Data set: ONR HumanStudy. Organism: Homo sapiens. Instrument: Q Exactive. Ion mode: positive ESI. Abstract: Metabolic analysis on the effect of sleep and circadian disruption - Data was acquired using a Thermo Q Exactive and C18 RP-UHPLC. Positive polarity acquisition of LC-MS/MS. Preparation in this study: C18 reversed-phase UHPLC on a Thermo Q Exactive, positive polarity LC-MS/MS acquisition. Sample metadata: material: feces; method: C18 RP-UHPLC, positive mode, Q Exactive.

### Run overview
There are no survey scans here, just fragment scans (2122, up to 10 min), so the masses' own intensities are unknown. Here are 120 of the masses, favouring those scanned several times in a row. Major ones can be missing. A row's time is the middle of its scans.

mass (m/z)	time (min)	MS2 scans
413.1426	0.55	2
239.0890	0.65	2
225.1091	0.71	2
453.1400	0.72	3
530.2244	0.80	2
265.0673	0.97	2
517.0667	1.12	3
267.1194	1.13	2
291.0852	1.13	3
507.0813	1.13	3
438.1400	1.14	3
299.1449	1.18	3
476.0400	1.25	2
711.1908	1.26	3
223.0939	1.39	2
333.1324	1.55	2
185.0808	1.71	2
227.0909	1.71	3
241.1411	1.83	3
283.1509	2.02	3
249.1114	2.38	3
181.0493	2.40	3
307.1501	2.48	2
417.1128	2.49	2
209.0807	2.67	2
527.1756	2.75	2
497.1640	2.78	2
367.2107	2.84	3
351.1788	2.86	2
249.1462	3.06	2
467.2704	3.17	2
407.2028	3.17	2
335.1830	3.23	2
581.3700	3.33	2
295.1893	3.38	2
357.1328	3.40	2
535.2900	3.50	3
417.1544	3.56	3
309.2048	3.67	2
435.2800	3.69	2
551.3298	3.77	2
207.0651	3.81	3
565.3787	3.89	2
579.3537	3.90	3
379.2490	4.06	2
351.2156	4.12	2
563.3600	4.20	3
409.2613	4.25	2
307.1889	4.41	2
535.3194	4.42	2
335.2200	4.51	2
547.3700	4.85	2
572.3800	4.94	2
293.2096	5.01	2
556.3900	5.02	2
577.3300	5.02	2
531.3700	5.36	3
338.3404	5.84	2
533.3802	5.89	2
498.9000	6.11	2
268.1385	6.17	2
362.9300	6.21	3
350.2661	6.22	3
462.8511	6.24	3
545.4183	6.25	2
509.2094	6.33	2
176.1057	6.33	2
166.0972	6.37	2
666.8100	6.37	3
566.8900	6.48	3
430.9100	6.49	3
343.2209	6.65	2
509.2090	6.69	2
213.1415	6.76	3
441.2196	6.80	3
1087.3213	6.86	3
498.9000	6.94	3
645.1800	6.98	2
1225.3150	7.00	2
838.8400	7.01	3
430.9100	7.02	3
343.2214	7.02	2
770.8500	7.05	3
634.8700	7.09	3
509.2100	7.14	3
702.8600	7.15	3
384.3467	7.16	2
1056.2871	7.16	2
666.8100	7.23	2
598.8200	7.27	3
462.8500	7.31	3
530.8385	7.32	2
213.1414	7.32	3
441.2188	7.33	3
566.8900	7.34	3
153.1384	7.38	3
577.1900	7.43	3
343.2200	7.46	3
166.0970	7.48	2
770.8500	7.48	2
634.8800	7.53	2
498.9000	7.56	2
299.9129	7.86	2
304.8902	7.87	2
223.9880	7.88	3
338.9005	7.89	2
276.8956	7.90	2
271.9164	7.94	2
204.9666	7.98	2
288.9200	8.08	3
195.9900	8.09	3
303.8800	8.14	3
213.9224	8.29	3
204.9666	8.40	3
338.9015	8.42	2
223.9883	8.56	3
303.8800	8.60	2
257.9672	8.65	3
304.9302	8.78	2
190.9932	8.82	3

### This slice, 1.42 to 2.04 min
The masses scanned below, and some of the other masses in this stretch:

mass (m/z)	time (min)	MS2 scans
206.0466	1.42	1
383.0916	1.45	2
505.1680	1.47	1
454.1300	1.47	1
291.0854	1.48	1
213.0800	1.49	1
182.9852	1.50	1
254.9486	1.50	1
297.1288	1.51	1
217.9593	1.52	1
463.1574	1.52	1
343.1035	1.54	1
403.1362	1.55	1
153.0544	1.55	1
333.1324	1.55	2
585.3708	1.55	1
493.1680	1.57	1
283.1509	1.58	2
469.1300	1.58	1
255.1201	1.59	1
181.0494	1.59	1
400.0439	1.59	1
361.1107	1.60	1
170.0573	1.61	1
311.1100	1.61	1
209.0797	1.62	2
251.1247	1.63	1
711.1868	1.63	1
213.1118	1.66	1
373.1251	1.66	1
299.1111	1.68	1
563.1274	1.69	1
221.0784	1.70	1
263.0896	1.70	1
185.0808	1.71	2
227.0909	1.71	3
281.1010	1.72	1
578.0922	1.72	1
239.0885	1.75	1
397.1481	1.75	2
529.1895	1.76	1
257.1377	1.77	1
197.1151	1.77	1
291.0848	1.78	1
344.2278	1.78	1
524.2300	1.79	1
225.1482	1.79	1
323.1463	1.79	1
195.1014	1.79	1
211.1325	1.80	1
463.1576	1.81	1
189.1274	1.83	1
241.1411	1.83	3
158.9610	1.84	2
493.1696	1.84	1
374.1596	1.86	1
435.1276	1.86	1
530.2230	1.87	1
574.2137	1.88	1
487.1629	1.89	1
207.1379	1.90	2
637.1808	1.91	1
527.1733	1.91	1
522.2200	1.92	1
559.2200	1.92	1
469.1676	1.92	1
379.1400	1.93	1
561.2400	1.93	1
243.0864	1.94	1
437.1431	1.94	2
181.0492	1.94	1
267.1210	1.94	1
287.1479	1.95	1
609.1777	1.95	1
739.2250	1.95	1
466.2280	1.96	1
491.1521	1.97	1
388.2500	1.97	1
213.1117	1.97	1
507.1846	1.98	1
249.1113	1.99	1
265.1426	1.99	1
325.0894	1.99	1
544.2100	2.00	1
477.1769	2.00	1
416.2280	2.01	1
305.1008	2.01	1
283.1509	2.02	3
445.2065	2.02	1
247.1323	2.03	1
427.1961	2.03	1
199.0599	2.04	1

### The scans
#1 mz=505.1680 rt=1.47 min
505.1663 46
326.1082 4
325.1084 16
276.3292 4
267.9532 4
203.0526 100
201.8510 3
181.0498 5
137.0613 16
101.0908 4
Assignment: [M+Na]+ of C23H30O11; a weak lead is Hovetrichoside A, COc1cc(C(CO)C(OC2OC(CO)C(O)C(O)C2O)c2ccc(O)c(OC)c2)ccc1O or something close to it. Likely class: Stilbenes.
Fragment ions: 181.0498: C9H9O4+; 203.0526: C6H12NaO6+; 325.1084: C10H22NaO10+; 505.1663: precursor

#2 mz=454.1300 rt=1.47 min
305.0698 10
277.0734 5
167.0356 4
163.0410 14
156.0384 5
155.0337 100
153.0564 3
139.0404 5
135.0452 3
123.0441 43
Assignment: Candidate ion formulas, none certain: C15H24N3O13+, score 0.09. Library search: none.

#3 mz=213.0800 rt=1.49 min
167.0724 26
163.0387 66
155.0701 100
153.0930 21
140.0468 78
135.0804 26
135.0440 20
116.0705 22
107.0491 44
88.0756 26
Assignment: No confident formula. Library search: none.

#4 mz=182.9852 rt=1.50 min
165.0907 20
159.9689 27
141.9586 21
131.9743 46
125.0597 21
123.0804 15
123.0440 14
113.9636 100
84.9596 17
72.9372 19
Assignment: Probably not a sample metabolite as such: iron adduct ion, FeC5H7N2O2+.

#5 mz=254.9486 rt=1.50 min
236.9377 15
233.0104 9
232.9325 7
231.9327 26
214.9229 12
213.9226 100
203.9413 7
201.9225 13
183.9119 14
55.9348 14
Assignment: Likely inorganic or metal-containing ion.

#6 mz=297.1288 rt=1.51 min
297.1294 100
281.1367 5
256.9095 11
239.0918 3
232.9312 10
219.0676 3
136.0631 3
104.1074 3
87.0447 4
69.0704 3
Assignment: Small ions: 104.1074 C5H14NO+, 87.0447 C4H7O2+, 69.0704 C5H9+. No confident formula. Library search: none.

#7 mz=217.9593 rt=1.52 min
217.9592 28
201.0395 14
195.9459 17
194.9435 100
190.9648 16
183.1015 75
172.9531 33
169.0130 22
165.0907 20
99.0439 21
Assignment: Likely inorganic or metal-containing ion. This scan alone may not settle the call.

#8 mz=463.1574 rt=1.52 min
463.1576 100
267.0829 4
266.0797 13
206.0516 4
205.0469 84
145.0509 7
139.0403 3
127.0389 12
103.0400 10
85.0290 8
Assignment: Ion C21H28NaO10+, likely [M+Na]+ of C21H28O10; structure open. This scan alone may not settle the call.
Fragment ions: 85.0290: C4H5O2+; 103.0400: C4H7O3+; 127.0389: C6H7O3+; 205.0469: C9H10NaO4+; 463.1576: precursor
Structure candidates for C21H28O10 [M+Na]+, most likely first: COc1cc(C(O)C(CO)Oc2c(OC)cc(C(O)C(O)CO)cc2OC)ccc1O: 17%; something else: 83%

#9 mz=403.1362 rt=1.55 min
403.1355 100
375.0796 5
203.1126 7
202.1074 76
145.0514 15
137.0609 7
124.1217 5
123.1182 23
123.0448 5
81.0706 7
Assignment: Tentative composition C19H24NaO8+. This ion alone may not settle the call.

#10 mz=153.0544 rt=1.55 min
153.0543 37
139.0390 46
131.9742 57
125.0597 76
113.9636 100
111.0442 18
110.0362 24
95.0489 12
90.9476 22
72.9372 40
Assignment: Ion C8H9O3+, likely [M+H]+ of C8H8O3; structure open. Much of the strong signal is not assigned to this ion.

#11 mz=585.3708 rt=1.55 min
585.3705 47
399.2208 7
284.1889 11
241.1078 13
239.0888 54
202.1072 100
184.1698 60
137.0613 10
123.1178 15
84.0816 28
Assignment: Small ions: 123.1178 C9H15+, 84.0816 C5H10N+. No confident formula. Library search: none.

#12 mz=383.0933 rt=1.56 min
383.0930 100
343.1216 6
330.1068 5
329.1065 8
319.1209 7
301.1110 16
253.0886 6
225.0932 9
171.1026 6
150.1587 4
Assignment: The ion is C15H20NaO10+. This ion alone may not settle the call.

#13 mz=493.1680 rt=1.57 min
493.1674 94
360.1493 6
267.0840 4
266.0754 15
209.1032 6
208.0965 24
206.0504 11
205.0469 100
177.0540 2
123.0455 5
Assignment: Ion C22H30NaO11+, likely [M+Na]+ of C22H30O11; structure open. This scan alone may not settle the call.
Fragment ions: 205.0469: C9H10NaO4+; 209.1032: C8H17O6+; 493.1674: precursor
Structure candidates for C22H30O11 [M+Na]+, most likely first: COc1cc(C(O)C(CO)Oc2c(OC)cc(C(O)C(O)CO)cc2OC)cc(OC)c1O (in silico): 16%; something else: 84%

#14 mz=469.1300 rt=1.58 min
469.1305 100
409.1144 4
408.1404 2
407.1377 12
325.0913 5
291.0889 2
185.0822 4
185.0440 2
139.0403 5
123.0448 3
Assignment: The ion is C19H26NaO12+. This scan alone may not settle the call.

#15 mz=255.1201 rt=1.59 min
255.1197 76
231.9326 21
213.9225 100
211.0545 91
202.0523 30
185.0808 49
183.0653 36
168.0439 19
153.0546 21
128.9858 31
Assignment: Tentative composition C11H20NaO5+. This scan alone may not settle the call. Much of the strong signal is not assigned to this ion.

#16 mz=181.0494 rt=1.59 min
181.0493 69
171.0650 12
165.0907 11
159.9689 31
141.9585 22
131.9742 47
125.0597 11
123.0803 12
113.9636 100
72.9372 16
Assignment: The ion is C9H9O4+. Much of the strong signal is not assigned to this ion.

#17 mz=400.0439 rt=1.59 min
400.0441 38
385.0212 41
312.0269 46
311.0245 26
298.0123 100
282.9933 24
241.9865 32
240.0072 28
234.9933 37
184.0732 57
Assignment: No confident formula. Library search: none.

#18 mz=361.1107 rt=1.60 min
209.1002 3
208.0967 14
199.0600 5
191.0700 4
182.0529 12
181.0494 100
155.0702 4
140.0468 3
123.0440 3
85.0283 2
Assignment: Tentative composition C15H21O10+. This ion alone may not settle the call.
Fragment ions: 181.0494: C9H9O4+; 191.0700: C11H11O3+; 199.0600: C9H11O5+

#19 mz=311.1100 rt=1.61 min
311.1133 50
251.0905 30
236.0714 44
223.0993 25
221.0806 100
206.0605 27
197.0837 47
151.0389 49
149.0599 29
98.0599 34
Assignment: The ion is C15H19O7+.
Fragment ions: 149.0599: C9H9O2+; 151.0389: C8H7O3+; 221.0806: C12H13O4+ (C3H6O3 lost); 251.0905: C13H15O5+ (C2H4O2 lost); 311.1133: precursor

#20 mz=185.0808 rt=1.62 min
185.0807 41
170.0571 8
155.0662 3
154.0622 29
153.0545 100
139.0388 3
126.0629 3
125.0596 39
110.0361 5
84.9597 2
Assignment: Putatively 3,4,5-Trimethoxyphenol (C9H12O4, [M+H]+): COc1cc(O)cc(OC)c1OC. Belongs to Benzenoids / Phenols.
Fragment ions: 125.0596: C7H9O2+ (C2H4O2 lost); 139.0388: C7H7O3+ (C2H6O lost); 153.0545: C8H9O3+ (CH4O lost); 185.0807: precursor

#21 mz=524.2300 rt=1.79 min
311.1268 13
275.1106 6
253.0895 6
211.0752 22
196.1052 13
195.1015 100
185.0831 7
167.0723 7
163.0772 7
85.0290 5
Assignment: Ion C22H38NO13+, likely [M+NH4]+ of C22H34O13; structure open.
Fragment ions: 85.0290: C4H5O2+; 195.1015: C11H15O3+; 211.0752: C14H11O2+; 253.0895: C9H17O8+; 275.1106: C12H19O7+

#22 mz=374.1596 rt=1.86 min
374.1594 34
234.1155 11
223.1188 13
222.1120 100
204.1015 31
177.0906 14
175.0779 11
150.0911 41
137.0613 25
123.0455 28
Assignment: Ion C20H24NO6+, likely [M+H]+ of C20H23NO6; structure open. Likely class: Flavonoids.
Fragment ions: 150.0911: C9H12NO+; 177.0906: C11H13O2+; 204.1015: C12H14NO2+; 222.1120: C12H16NO3+; 374.1594: precursor
Structure candidates for C20H23NO6 [M+H]+, most likely first: Oc1ccc(C2Oc3cc(O)c(C4CCCCN4)c(O)c3CC2O)cc1O (in silico): 8%; Oc1ccc(C2Oc3c(c(O)cc(O)c3C3CCCCN3)CC2O)cc1O (in silico): 4%; something else: 88%

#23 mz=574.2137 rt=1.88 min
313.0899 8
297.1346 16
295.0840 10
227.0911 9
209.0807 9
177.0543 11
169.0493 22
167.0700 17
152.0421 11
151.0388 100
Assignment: Ion C25H36NO14+, likely [M+NH4]+ of C25H32O14; structure open. Likely class: Tannins.
Fragment ions: 151.0388: C8H7O3+; 167.0700: C9H11O3+; 169.0493: C8H9O4+; 177.0543: C10H9O3+; 209.0807: C11H13O4+; 227.0911: C11H15O5+; 297.1346: C15H21O6+; 313.0899: C14H17O8+

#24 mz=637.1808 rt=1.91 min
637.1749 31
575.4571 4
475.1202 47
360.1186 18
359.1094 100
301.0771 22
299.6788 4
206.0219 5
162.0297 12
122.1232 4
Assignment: Candidate ion formulas, none certain: C29H33O16+, score 0.17. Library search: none.

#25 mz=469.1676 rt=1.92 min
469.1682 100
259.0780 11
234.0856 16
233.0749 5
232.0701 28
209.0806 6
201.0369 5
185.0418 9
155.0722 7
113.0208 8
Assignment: [M+Na]+ of C20H30O11; a weak lead is COc1cc(C=CCO)cc(OC)c1OC(CO)COC1OC(CO)C(O)C(O)C1O or something close to it. This scan alone may not settle the call.
Fragment ions: 113.0208: C3H6NaO3+; 185.0418: C6H10NaO5+; 201.0369: C6H10NaO6+; 209.0806: C11H13O4+; 259.0780: C9H16NaO7+; 469.1682: precursor
Structure candidates for C20H30O11 [M+Na]+, most likely first: COc1cc(C=CCO)cc(OC)c1OC(CO)COC1OC(CO)C(O)C(O)C1O: 35%; something else: 65%

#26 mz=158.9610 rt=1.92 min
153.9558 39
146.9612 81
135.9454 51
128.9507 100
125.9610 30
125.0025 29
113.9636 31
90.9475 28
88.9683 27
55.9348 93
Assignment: Likely inorganic or metal-containing ion.

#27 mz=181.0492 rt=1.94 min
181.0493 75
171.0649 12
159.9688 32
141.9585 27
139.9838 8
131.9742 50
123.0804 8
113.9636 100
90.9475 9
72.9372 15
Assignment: The ion is C9H9O4+. May be an in-source fragment. Much of the strong signal is not assigned to this ion.

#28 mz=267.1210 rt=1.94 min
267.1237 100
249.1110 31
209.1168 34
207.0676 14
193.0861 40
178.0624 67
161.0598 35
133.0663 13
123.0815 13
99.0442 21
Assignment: Mass differences fit H2O to 249.1110. Candidate ion formulas, none certain: C14H19O5+, score 0.86. If right, neutral C14H18O5, [M+H]+. Under C14H19O5+: assigned ions: 249.1110 C14H17O4+, 209.1168 C12H17O3+, 193.0861 C11H13O3+, 161.0598 C10H9O2+, 123.0815 C8H11O+, 99.0442 C5H7O2+. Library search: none.

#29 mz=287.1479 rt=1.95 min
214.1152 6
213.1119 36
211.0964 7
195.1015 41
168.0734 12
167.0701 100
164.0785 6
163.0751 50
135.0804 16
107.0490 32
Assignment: Ion C14H23O6+, likely [M+H]+ of C14H22O6; structure open.
Fragment ions: 107.0490: C7H7O+; 135.0804: C9H11O+; 167.0701: C9H11O3+; 195.1015: C11H15O3+ (C3H8O3 lost); 211.0964: C11H15O4+ (C3H8O2 lost); 213.1119: C11H17O4+ (C3H6O2 lost)
Structure candidates for C14H22O6 [M+H]+, most likely first: COc1cc(CCCO)cc(OC)c1OC(CO)CO: 14%; something else: 86%

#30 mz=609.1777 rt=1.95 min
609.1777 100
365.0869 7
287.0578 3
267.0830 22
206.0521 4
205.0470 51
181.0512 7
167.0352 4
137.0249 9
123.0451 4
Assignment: Ion C26H34NaO15+, likely [M+Na]+ of C26H34O15; structure open.
Fragment ions: 123.0451: C7H7O2+; 205.0470: C9H10NaO4+; 267.0830: C11H16NaO6+; 609.1777: precursor
Structure candidates for C26H34O15 [M+Na]+, most likely first: COc1cc(C(=O)OCC2OC(Oc3c(OC)cc(C(O)C(O)CO)cc3OC)C(O)C(O)C2O)cc(OC)c1O (in silico): 12%; COc1cc(C(=O)OCC2OC(OC(CO)C(O)c3cc(OC)c(O)c(OC)c3)C(O)C(O)C2O)cc(OC)c1O: 4%; something else: 84%

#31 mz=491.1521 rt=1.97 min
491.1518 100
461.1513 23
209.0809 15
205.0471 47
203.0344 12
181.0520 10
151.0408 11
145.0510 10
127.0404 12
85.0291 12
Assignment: Appears at about the same time as scan 25, and together they fit one molecule, C20H30O11, as [M+Na]+ there and [M+2Na-H]+ here. Without that clue: Tentative composition C22H28NaO11+.
Fragment ions: 85.0291: C4H5O2+; 203.0344: C11H7O4+; 205.0471: C9H10NaO4+; 209.0809: C11H13O4+; 491.1518: precursor

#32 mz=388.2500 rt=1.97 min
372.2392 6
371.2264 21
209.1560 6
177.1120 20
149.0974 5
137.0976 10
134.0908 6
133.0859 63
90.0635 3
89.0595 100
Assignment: [M+NH4]+ of C16H34O9, probably Octaethylene glycol, OCCOCCOCCOCCOCCOCCOCCOCCO. Likely class: Organooxygen compounds.
Fragment ions: 89.0595: C4H9O2+ (piece *CCOCCO); 133.0859: C6H13O3+ (piece *CCOCCOCCO); 177.1120: C8H17O4+ (piece *CCOCCOCCOCCO); 371.2264: C16H35O9+ (NH3 lost)
Structure candidates for C16H34O9 [M+NH4]+, most likely first: Octaethylene glycol, OCCOCCOCCOCCOCCOCCOCCOCCO: 87%; something else: 13%

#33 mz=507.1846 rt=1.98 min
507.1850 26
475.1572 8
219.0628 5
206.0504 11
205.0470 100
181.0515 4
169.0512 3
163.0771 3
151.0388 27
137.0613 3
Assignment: Tentative composition C23H32NaO11+.
Fragment ions: 151.0388: C8H7O3+; 205.0470: C9H10NaO4+; 219.0628: C10H12NaO4+; 475.1572: C22H28NaO10+ (CH4O lost); 507.1850: precursor

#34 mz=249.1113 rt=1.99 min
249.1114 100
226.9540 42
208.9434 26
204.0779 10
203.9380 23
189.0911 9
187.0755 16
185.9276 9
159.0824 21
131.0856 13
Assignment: The ion is C14H17O4+.

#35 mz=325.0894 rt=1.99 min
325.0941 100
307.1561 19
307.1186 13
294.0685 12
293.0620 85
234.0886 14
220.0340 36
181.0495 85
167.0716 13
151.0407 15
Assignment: Mass differences fit CH4O to 293.0620. No confident formula. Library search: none.

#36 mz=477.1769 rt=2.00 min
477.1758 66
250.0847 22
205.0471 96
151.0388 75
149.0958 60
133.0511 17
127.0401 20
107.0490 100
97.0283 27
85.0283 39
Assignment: Small ions: 85.0283 C4H5O2+. No confident formula. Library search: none.

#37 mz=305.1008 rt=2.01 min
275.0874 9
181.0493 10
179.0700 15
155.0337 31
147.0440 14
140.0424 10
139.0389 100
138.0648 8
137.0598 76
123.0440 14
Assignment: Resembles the [M+H]+ spectrum of Afzelechin (Oc1ccc(C2Oc3cc(O)cc(O)c3CC2O)cc1, m/z 275.0914); the precursor differs by +CH2O. That gives C16H16O6 ([M+H]+). The formula is firmer than the structure.
Fragment ions: 123.0440: C7H7O2+; 137.0598: C8H9O2+; 139.0389: C7H7O3+; 147.0440: C9H7O2+; 179.0700: C10H11O3+

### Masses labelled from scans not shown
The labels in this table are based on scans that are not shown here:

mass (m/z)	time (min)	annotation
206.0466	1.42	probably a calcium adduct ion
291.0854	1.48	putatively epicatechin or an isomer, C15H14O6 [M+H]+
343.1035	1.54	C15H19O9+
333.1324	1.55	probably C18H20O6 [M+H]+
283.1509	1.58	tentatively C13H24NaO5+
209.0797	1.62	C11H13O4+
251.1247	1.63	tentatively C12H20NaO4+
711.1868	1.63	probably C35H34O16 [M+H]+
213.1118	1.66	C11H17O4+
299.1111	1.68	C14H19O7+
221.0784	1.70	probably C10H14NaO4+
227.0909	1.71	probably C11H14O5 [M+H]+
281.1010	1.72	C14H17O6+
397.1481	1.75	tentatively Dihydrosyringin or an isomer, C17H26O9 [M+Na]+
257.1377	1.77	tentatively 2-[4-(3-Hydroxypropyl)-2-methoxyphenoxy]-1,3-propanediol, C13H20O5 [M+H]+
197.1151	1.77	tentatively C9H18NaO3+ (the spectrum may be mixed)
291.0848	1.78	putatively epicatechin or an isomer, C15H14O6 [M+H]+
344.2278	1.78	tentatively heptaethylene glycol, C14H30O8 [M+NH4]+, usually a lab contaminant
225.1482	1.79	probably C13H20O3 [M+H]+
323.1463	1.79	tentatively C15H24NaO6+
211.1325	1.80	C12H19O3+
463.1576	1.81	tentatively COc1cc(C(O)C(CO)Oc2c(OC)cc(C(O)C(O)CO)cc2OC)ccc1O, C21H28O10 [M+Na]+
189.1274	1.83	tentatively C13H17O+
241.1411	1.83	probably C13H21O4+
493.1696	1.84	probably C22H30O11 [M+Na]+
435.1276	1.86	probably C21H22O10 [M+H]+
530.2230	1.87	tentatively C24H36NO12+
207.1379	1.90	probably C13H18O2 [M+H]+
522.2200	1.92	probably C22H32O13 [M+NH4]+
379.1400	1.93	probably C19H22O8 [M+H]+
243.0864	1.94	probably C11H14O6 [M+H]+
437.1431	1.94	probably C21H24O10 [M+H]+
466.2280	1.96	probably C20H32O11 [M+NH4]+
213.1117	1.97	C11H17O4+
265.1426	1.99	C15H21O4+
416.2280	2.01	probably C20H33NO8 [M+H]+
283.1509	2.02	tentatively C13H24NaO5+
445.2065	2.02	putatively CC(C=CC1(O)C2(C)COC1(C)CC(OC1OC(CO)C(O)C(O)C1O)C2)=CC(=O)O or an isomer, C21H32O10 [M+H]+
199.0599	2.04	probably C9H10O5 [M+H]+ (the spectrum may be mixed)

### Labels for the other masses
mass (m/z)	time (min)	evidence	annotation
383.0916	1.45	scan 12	probably C15H20NaO10+
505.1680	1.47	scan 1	tentatively Hovetrichoside A or an isomer, C23H30O11 [M+Na]+
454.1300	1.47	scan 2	no label
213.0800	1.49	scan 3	no label
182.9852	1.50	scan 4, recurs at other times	probably an iron adduct ion (perhaps background, or a peak's tail)
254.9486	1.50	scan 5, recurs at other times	probably an inorganic or metal-containing ion (perhaps background, or a peak's tail)
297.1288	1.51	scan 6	no label
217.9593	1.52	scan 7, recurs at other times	probably an inorganic or metal-containing ion (perhaps background, or a peak's tail)
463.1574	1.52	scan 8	probably C21H28O10 [M+Na]+
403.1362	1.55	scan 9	tentatively C19H24NaO8+
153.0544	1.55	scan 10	probably C8H8O3 [M+H]+ (the spectrum may be mixed)
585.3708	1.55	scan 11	no label
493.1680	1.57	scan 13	probably C22H30O11 [M+Na]+
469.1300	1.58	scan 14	probably C19H26NaO12+
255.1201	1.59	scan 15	tentatively C11H20NaO5+ (the spectrum may be mixed)
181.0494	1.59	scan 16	probably C9H9O4+ (the spectrum may be mixed)
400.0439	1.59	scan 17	no label
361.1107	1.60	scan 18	tentatively C15H21O10+
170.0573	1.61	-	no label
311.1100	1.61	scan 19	C15H19O7+
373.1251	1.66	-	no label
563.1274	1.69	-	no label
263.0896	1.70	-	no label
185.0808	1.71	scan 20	putatively 3,4,5-Trimethoxyphenol, C9H12O4 [M+H]+
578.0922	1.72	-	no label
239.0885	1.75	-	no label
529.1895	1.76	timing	probably [M+Na]+ of the molecule that gives 524.2300 (C22H34O13)
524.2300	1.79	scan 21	probably C22H34O13 [M+NH4]+
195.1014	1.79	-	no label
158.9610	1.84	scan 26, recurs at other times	probably an inorganic or metal-containing ion (perhaps background, or a peak's tail)
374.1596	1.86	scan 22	probably C20H23NO6 [M+H]+
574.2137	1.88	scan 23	probably C25H32O14 [M+NH4]+
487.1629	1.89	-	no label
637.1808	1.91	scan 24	no label
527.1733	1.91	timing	probably [M+Na]+ of the molecule that gives 522.2200 (C22H32O13)
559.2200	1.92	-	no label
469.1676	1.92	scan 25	tentatively COc1cc(C=CCO)cc(OC)c1OC(CO)COC1OC(CO)C(O)C(O)C1O or an isomer, C20H30O11 [M+Na]+
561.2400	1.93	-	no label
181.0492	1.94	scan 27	probably C9H9O4+ (the spectrum may be mixed)
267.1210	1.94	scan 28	no label
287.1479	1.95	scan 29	probably C14H22O6 [M+H]+
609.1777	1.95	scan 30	probably C26H34O15 [M+Na]+
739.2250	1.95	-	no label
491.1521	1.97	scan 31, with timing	tentatively C22H28NaO11+, though it may just be [M+2Na-H]+ of the molecule that gives 469.1676 (C20H30O11)
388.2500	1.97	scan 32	likely Octaethylene glycol, C16H34O9 [M+NH4]+, usually a lab contaminant
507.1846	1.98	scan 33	tentatively C23H32NaO11+
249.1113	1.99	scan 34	probably C14H17O4+
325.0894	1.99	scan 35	no label
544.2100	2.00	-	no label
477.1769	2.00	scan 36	no label
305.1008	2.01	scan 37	probably C16H16O6 [M+H]+
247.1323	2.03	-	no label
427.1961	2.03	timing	probably [M+H-H2O]+ of the molecule that gives 445.2065 (C21H32O10)

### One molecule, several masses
- At 1.79 min, 2 masses probably come from one molecule, C22H34O13: 524.2300 [M+NH4]+ and 529.1895 [M+Na]+.
- At 1.92 min, 2 masses probably come from one molecule, C22H32O13: 522.2200 [M+NH4]+ and 527.1733 [M+Na]+.
- At 2.02 min, 2 masses probably come from one molecule, putatively CC(C=CC1(O)C2(C)COC1(C)CC(OC1OC(CO)C(O)C(O)C1O)C2)=CC(=O)O or an isomer (C21H32O10): 445.2065 [M+H]+ and 427.1961 [M+H-H2O]+.